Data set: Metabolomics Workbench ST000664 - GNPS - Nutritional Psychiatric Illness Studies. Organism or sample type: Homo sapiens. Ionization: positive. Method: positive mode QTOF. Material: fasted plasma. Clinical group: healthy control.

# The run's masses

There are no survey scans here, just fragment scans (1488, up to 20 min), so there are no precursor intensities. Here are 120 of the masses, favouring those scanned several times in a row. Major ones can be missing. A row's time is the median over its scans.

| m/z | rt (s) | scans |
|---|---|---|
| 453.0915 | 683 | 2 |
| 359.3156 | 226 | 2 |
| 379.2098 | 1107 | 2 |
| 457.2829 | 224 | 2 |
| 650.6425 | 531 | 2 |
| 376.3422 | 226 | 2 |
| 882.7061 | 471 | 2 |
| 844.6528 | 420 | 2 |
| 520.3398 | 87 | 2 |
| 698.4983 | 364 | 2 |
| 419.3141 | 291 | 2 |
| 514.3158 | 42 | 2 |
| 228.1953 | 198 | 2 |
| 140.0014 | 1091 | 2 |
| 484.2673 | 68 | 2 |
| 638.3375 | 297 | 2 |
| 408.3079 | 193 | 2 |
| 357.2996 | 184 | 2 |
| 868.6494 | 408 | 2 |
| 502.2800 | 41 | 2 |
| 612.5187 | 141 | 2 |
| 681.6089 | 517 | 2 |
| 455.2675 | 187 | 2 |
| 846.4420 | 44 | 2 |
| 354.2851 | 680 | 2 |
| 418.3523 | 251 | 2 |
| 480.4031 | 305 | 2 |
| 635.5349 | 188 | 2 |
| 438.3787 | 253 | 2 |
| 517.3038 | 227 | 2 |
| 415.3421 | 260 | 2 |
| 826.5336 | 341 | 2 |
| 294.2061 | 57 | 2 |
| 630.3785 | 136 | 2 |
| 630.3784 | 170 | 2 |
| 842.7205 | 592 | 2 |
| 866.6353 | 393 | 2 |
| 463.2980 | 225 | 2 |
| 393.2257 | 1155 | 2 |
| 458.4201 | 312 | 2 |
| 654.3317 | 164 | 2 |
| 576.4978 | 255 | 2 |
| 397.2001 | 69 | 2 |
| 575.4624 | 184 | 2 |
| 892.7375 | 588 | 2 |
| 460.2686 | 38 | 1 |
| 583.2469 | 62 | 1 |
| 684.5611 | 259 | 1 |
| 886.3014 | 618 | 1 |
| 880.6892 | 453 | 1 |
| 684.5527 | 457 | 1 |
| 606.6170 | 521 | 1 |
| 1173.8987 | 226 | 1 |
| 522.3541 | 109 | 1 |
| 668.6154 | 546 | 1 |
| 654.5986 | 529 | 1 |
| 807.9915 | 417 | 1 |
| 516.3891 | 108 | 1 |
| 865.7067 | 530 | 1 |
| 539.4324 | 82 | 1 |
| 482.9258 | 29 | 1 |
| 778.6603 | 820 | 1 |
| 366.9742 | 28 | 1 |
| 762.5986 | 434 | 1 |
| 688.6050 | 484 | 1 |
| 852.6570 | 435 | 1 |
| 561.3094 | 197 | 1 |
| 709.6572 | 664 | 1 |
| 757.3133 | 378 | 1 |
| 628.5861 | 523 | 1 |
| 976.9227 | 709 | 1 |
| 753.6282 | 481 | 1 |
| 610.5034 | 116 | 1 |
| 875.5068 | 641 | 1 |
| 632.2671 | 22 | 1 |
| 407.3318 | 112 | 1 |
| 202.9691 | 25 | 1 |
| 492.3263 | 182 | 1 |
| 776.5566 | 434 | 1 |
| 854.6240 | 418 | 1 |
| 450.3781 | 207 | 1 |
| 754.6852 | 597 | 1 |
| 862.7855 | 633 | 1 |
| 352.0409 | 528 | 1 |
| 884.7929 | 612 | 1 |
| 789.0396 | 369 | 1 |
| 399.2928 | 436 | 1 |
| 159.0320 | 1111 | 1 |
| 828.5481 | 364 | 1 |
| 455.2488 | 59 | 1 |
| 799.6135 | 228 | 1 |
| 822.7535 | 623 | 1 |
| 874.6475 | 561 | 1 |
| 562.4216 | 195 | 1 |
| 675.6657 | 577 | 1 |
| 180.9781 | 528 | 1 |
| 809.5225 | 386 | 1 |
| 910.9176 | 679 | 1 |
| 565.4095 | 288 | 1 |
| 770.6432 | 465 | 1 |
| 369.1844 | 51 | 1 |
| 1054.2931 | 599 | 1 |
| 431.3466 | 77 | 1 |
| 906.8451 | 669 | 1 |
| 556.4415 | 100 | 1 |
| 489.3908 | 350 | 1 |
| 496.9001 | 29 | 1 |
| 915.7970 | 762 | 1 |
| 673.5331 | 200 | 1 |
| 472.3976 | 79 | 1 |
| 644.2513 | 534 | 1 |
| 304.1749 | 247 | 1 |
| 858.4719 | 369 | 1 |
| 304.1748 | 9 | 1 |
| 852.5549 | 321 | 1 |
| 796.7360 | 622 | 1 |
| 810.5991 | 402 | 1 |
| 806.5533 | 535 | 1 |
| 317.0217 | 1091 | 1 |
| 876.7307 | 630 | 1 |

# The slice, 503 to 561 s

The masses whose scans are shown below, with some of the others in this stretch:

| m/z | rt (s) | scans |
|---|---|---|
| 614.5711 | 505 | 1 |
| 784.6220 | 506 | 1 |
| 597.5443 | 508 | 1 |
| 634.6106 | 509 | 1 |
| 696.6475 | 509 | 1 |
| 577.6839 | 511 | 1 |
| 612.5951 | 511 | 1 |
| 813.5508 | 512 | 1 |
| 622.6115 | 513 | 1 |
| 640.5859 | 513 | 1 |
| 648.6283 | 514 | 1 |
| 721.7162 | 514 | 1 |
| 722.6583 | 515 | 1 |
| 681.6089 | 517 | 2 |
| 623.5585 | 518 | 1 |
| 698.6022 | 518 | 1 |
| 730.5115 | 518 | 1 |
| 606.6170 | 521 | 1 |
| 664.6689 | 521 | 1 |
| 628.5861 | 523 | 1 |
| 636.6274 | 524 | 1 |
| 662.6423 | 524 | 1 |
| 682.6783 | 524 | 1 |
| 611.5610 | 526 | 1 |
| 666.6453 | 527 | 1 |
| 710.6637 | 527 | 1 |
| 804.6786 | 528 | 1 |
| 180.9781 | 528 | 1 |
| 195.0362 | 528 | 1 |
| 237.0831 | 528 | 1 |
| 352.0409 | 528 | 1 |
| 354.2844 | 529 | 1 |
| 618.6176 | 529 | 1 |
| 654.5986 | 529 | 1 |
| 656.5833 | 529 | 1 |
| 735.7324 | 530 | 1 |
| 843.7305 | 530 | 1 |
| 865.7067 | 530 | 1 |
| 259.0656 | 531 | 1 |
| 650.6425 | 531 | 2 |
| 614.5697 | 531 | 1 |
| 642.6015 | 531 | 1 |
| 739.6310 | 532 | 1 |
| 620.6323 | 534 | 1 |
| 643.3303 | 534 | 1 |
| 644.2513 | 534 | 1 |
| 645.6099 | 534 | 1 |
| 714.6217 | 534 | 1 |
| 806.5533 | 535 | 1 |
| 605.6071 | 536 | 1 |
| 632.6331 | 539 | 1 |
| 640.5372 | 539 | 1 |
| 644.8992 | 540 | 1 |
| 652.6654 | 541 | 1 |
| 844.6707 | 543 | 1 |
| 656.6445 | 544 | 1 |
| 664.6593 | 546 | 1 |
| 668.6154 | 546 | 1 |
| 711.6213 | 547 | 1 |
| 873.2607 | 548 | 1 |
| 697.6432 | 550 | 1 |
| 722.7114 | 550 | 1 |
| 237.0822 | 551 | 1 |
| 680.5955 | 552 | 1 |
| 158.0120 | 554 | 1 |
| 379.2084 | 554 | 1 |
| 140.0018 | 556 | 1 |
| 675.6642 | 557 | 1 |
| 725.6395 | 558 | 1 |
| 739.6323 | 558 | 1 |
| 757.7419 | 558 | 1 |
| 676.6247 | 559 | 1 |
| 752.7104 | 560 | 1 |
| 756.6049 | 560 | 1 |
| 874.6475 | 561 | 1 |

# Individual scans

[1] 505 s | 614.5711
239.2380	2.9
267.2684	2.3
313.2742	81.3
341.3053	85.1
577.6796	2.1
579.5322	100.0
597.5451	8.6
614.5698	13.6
DG 16:0_18:0, C37H72O5, [M+NH4]+; diacylglycerol by its class-specific fragments.
Assigned peaks:
  614.5698 C37H76NO5+ precursor
  597.5451 C37H73O5+
  341.3053 C21H41O3+
  313.2742 C19H37O3+

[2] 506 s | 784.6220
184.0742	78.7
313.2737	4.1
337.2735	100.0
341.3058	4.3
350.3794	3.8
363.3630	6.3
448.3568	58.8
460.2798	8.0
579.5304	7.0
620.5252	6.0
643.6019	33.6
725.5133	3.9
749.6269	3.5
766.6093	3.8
Ion formula C45H87NO7P+; adduct and structure open. (p = 0.97). Likely class: Glycerophospholipids.
Assigned peaks:
  643.6019 C43H79O3+
  448.3568 C24H51NO4P+
  363.3630 C25H47O+
  341.3058 C21H41O3+
  337.2735 C21H37O3+
  313.2737 C19H37O3+
  184.0742 C5H15NO4P+

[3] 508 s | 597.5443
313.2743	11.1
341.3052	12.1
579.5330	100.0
Comes out with scan 1, and the two masses fit one molecule, C37H72O5, as [M+NH4]+ there and [M+H]+ here. The ion is then C37H73O5+.
Assigned peaks:
  579.5330 C37H71O4+
  341.3052 C21H41O3+
  313.2743 C19H37O3+

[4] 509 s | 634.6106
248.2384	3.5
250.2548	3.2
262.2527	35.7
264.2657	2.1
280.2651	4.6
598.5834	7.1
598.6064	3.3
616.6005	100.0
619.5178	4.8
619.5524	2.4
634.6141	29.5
Likely formula C41H79NO3 ([M+H]+, ion C41H80NO3+). (p = 0.99).
Assigned peaks:
  634.6141 C41H80NO3+ precursor
  616.6005 C41H78NO2+
  280.2651 C18H34NO+
  262.2527 C18H32N+

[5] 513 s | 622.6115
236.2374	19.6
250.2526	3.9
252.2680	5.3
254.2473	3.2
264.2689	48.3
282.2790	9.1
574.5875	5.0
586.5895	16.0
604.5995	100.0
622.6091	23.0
Level 3: Cer 40:1;O2 | C40H79NO3 | [M+H]+.
Assigned peaks:
  622.6091 C40H80NO3+ precursor
  282.2790 C18H36NO+
  264.2689 C18H34N+
  252.2680 C17H34N+
  236.2374 C16H30N+

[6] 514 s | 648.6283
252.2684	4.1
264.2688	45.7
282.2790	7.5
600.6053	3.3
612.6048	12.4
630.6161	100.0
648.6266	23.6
Lipid: Cer 18:1;O2/24:1 (C42H81NO3, [M+H]+).
Assigned peaks:
  648.6266 C42H82NO3+ precursor
  630.6161 C42H80NO2+
  282.2790 C18H36NO+
  264.2688 C18H34N+
  252.2684 C17H34N+

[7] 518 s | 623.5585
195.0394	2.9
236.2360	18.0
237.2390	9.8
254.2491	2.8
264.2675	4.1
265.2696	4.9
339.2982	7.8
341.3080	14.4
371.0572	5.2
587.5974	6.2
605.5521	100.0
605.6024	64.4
Likely formula C39H74O5 ([M+H]+, ion C39H75O5+). (p = 0.98). Likely class: Glycerolipids.
Assigned peaks:
  605.5521 C39H73O4+
  341.3080 C21H41O3+

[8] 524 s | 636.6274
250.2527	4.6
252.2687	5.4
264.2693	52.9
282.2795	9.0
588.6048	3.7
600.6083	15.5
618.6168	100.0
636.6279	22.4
The fragments point to ceramide: Cer 18:1;O2/23:0, C41H81NO3, [M+H]+. Double-bond positions are not determined.
Assigned peaks:
  636.6279 C41H82NO3+ precursor
  618.6168 C41H80NO2+
  600.6083 C41H78NO+
  282.2795 C18H36NO+
  264.2693 C18H34N+
  252.2687 C17H34N+
  250.2527 C17H32N+

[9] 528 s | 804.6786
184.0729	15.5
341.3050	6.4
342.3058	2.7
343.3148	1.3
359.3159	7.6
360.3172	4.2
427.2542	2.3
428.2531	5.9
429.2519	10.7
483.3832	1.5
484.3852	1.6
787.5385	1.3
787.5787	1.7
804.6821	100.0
Level 3: PC O-38:0 | C46H94NO7P | [M+H]+.
Assigned peaks:
  804.6821 C46H95NO7P+ precursor
  483.3832 C25H56O6P+
  359.3159 C21H43O4+
  341.3050 C21H41O3+
  184.0729 C5H15NO4P+

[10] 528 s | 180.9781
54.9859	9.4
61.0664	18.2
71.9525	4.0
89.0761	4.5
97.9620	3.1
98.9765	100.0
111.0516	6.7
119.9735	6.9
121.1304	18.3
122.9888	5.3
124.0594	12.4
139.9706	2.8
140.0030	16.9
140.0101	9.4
Likely inorganic or metal-containing ion. (p = 0.80)

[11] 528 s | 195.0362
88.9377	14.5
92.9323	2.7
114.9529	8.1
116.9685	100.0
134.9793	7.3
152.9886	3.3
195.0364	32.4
Likely inorganic or metal-containing ion. (p = 0.80)

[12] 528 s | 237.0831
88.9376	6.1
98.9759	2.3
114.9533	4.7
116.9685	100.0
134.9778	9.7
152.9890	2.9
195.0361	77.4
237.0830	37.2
Likely inorganic or metal-containing ion. (p = 0.93)

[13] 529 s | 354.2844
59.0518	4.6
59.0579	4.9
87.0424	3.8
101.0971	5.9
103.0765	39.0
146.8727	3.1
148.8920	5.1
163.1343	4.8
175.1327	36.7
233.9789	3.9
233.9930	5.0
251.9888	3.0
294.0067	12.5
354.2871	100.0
Tentative composition C17H40NO6+. This scan alone may not settle the call. (p = 0.73).
Ranked candidates for C17H36O6 [M+NH4]+:
  CCCCOCCOCCOCOCCOCCOCCCC: 26%
  other: 74%
Assigned peaks:
  354.2871 C17H40NO6+ precursor
  175.1327 C9H19O3+
  163.1343 C8H19O3+
  103.0765 C5H11O2+
  101.0971 C6H13O+

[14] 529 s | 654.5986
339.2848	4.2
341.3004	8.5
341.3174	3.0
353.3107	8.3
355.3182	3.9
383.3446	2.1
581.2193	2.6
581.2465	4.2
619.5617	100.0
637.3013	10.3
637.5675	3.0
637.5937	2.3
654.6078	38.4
Tentative composition C40H80NO5+. This scan alone may not settle the call.

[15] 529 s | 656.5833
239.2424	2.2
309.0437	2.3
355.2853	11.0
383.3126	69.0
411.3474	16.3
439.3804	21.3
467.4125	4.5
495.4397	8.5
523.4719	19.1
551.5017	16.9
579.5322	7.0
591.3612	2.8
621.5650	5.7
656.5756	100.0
triacylglycerol; TG 36:0; C39H74O6; [M+NH4]+.
Assigned peaks:
  551.5017 C35H67O4+
  523.4719 C33H63O4+
  495.4397 C31H59O4+
  467.4125 C29H55O4+
  439.3804 C27H51O4+
  411.3474 C25H47O4+
  355.2853 C21H39O4+

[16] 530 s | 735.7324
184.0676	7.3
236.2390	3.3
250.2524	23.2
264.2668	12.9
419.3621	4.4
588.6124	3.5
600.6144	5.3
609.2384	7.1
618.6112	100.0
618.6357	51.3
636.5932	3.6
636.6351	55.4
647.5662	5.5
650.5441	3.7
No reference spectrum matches. Candidate ion formulas, none certain: C47H95N2O3+, score 0.24.

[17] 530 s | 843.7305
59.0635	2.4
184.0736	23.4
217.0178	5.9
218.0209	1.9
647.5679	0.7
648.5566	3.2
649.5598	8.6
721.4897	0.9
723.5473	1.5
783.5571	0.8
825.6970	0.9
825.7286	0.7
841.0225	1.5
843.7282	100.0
sphingomyelin; SM 44:1;O2; C49H99N2O6P; [M+H]+. Only the total of carbons and double bonds is known.
Assigned peaks:
  843.7282 C49H100N2O6P+ precursor
  184.0736 C5H15NO4P+

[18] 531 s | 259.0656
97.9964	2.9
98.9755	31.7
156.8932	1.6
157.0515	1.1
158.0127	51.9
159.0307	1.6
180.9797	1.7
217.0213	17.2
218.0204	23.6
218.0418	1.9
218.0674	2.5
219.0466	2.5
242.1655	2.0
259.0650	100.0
Reads as iron adduct ion (FeC13H17NO+). (p = 0.67)

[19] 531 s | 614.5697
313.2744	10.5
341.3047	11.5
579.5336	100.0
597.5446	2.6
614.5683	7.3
Tentative composition C37H76NO5+.
Assigned peaks:
  614.5683 C37H76NO5+ precursor
  579.5336 C37H71O4+
  341.3047 C21H41O3+
  313.2744 C19H37O3+

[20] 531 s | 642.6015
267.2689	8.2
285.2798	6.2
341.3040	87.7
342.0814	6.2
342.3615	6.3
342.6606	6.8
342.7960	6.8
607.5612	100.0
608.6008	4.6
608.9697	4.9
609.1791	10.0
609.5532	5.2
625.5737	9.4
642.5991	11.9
Ion formula C39H80NO5+; adduct and structure open. This scan alone may not settle the call.

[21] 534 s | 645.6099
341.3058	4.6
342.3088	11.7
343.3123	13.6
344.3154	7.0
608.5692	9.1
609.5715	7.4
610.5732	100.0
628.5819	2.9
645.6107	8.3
Likely inorganic or metal-containing ion. (p = 0.80)

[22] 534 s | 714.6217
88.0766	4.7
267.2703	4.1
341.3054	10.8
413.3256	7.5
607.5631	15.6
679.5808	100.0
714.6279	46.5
Ion formula C42H84NO7+; adduct and structure open.

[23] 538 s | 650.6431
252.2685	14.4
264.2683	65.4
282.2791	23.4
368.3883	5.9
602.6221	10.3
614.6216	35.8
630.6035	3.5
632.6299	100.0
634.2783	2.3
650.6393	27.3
[M+H]+ of Cer 18:1;O2/24:0, C42H83NO3 (rule-based lipid annotation).
Assigned peaks:
  650.6393 C42H84NO3+ precursor
  614.6216 C42H80NO+
  602.6221 C41H80NO+
  368.3883 C24H50NO+
  282.2791 C18H36NO+
  264.2683 C18H34N+
  252.2685 C17H34N+

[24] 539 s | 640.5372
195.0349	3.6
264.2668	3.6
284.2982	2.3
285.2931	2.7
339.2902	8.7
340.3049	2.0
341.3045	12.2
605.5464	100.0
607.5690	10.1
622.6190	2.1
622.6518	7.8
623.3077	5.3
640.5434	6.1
Likely inorganic or metal-containing ion. This scan alone may not settle the call. (p = 0.78)

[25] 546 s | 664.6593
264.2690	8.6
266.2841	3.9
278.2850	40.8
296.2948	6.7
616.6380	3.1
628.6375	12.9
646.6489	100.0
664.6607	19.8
Likely formula C43H85NO3 ([M+H]+, ion C43H86NO3+). (p = 0.99). Likely class: Sphingolipids.
Assigned peaks:
  664.6607 C43H86NO3+ precursor
  646.6489 C43H84NO2+
  628.6375 C43H82NO+
  296.2948 C19H38NO+
  278.2850 C19H36N+
  264.2690 C18H34N+

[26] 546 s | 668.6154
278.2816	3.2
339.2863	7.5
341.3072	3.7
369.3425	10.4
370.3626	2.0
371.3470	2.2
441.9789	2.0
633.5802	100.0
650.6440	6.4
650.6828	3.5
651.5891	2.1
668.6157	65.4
Tentative composition C41H82NO5+.
Assigned peaks:
  668.6157 C41H82NO5+ precursor
  633.5802 C41H77O4+

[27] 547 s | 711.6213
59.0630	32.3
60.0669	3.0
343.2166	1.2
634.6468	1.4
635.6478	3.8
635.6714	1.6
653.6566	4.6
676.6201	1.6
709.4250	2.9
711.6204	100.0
Tentative composition C42H83N2O6+. Another ion of the same compound would help confirm this.

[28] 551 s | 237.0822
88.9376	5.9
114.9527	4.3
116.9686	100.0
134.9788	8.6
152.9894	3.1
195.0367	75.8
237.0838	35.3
Likely inorganic or metal-containing ion. (p = 0.93)

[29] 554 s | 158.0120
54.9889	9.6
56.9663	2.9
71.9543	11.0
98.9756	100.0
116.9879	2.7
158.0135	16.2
Likely inorganic or metal-containing ion. (p = 0.80)

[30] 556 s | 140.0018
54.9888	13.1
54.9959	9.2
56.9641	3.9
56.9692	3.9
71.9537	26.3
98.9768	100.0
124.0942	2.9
Likely inorganic or metal-containing ion. (p = 0.80)

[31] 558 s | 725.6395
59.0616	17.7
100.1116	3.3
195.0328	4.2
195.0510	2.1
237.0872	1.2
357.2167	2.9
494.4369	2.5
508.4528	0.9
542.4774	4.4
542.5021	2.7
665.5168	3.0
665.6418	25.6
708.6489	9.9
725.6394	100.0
Tentative composition C43H85N2O6+. Another ion of the same compound would help confirm this.

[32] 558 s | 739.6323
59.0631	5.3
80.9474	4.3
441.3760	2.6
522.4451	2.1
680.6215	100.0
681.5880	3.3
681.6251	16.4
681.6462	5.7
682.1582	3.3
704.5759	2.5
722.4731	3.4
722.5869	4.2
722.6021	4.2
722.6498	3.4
Tentative composition C47H83N2O4+. Another ion of the same compound would help confirm this. (p = 0.60).
Assigned peaks:
  680.6215 C45H80N2O2+•

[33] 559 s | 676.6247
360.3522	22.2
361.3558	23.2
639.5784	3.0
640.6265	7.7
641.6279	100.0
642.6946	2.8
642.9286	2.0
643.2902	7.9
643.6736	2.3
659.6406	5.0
Likely inorganic or metal-containing ion. (p = 0.80)

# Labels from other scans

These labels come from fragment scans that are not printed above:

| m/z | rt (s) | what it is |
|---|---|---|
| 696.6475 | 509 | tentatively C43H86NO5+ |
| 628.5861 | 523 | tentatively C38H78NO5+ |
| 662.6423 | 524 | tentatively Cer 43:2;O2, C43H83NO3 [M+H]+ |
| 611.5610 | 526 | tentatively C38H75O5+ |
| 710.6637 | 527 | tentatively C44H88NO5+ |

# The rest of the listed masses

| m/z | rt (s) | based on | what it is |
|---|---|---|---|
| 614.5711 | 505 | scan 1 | DG 16:0_18:0, C37H72O5 [M+NH4]+ |
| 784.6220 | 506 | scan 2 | C45H87NO7P+ |
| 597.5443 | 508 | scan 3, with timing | probably [M+H]+ of the molecule that gives 614.5711 (DG 16:0_18:0) |
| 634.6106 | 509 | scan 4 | probably C41H79NO3 [M+H]+ |
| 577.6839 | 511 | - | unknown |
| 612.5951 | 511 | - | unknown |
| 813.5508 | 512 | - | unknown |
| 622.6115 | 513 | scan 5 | Cer 40:1;O2, C40H79NO3 [M+H]+ |
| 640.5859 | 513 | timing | probably [M+NH4]+ of the molecule that gives 623.5585 (C39H74O5) |
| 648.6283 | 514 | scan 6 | Cer 18:1;O2/24:1, C42H81NO3 [M+H]+ |
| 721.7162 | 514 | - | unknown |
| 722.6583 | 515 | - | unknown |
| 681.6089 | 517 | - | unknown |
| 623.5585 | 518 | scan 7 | probably C39H74O5 [M+H]+ |
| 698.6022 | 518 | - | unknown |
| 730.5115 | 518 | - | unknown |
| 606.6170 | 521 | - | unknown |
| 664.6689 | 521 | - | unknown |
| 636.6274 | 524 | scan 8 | Cer 18:1;O2/23:0, C41H81NO3 [M+H]+ |
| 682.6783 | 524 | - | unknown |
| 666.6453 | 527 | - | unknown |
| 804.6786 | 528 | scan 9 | PC O-38:0, C46H94NO7P [M+H]+ |
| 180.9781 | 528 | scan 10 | probably an inorganic or metal-containing ion |
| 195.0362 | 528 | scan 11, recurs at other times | probably an inorganic or metal-containing ion (perhaps background, or a peak's tail) |
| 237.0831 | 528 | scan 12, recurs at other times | probably an inorganic or metal-containing ion (perhaps background, or a peak's tail) |
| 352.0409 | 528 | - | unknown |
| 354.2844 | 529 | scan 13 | tentatively C17H40NO6+ |
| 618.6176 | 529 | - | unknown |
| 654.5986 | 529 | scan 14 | tentatively C40H80NO5+ |
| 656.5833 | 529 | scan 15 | TG 36:0, C39H74O6 [M+NH4]+ |
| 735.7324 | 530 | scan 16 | unknown |
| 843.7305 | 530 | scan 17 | SM 44:1;O2, C49H99N2O6P [M+H]+ |
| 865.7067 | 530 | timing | probably [M+Na]+ of the molecule that gives 843.7305 (SM 44:1;O2) |
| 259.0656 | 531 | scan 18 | probably an iron adduct ion |
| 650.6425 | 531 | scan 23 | Cer 18:1;O2/24:0, C42H83NO3 [M+H]+ |
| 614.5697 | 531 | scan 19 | tentatively C37H76NO5+ |
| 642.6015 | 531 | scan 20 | probably C39H80NO5+ |
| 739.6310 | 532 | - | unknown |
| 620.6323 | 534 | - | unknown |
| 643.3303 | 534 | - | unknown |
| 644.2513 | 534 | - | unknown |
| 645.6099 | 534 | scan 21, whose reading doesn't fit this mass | unknown |
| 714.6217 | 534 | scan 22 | probably C42H84NO7+ |
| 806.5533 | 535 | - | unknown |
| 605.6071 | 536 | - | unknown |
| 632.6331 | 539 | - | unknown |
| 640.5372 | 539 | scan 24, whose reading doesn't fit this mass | unknown |
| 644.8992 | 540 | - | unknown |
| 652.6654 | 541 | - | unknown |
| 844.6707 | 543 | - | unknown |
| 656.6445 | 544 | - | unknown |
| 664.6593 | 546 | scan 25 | probably C43H85NO3 [M+H]+ |
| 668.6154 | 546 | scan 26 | tentatively C41H82NO5+ |
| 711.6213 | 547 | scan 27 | tentatively C42H83N2O6+ |
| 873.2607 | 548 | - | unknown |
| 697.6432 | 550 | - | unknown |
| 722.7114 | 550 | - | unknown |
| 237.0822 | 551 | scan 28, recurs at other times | probably an inorganic or metal-containing ion (perhaps background, or a peak's tail) |
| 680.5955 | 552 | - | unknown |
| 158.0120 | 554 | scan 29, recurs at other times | probably an inorganic or metal-containing ion (perhaps background, or a peak's tail) |
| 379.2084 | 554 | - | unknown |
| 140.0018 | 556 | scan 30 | probably an inorganic or metal-containing ion |
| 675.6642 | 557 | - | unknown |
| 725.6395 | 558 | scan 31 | tentatively C43H85N2O6+ |
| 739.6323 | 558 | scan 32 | tentatively C47H83N2O4+ |
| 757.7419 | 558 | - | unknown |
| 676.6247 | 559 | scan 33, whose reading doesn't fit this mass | unknown |
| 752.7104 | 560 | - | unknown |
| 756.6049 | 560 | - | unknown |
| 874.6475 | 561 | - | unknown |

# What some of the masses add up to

- At 505 s, 2 masses probably come from one molecule, DG 16:0_18:0 (C37H72O5): 614.5711 [M+NH4]+ and 597.5443 [M+H]+.
- At 518 s, 2 masses probably come from one molecule, C39H74O5: 623.5585 [M+H]+ and 640.5859 [M+NH4]+.
- At 530 s, 2 masses probably come from one molecule, SM 44:1;O2 (C49H99N2O6P): 843.7305 [M+H]+ and 865.7067 [M+Na]+.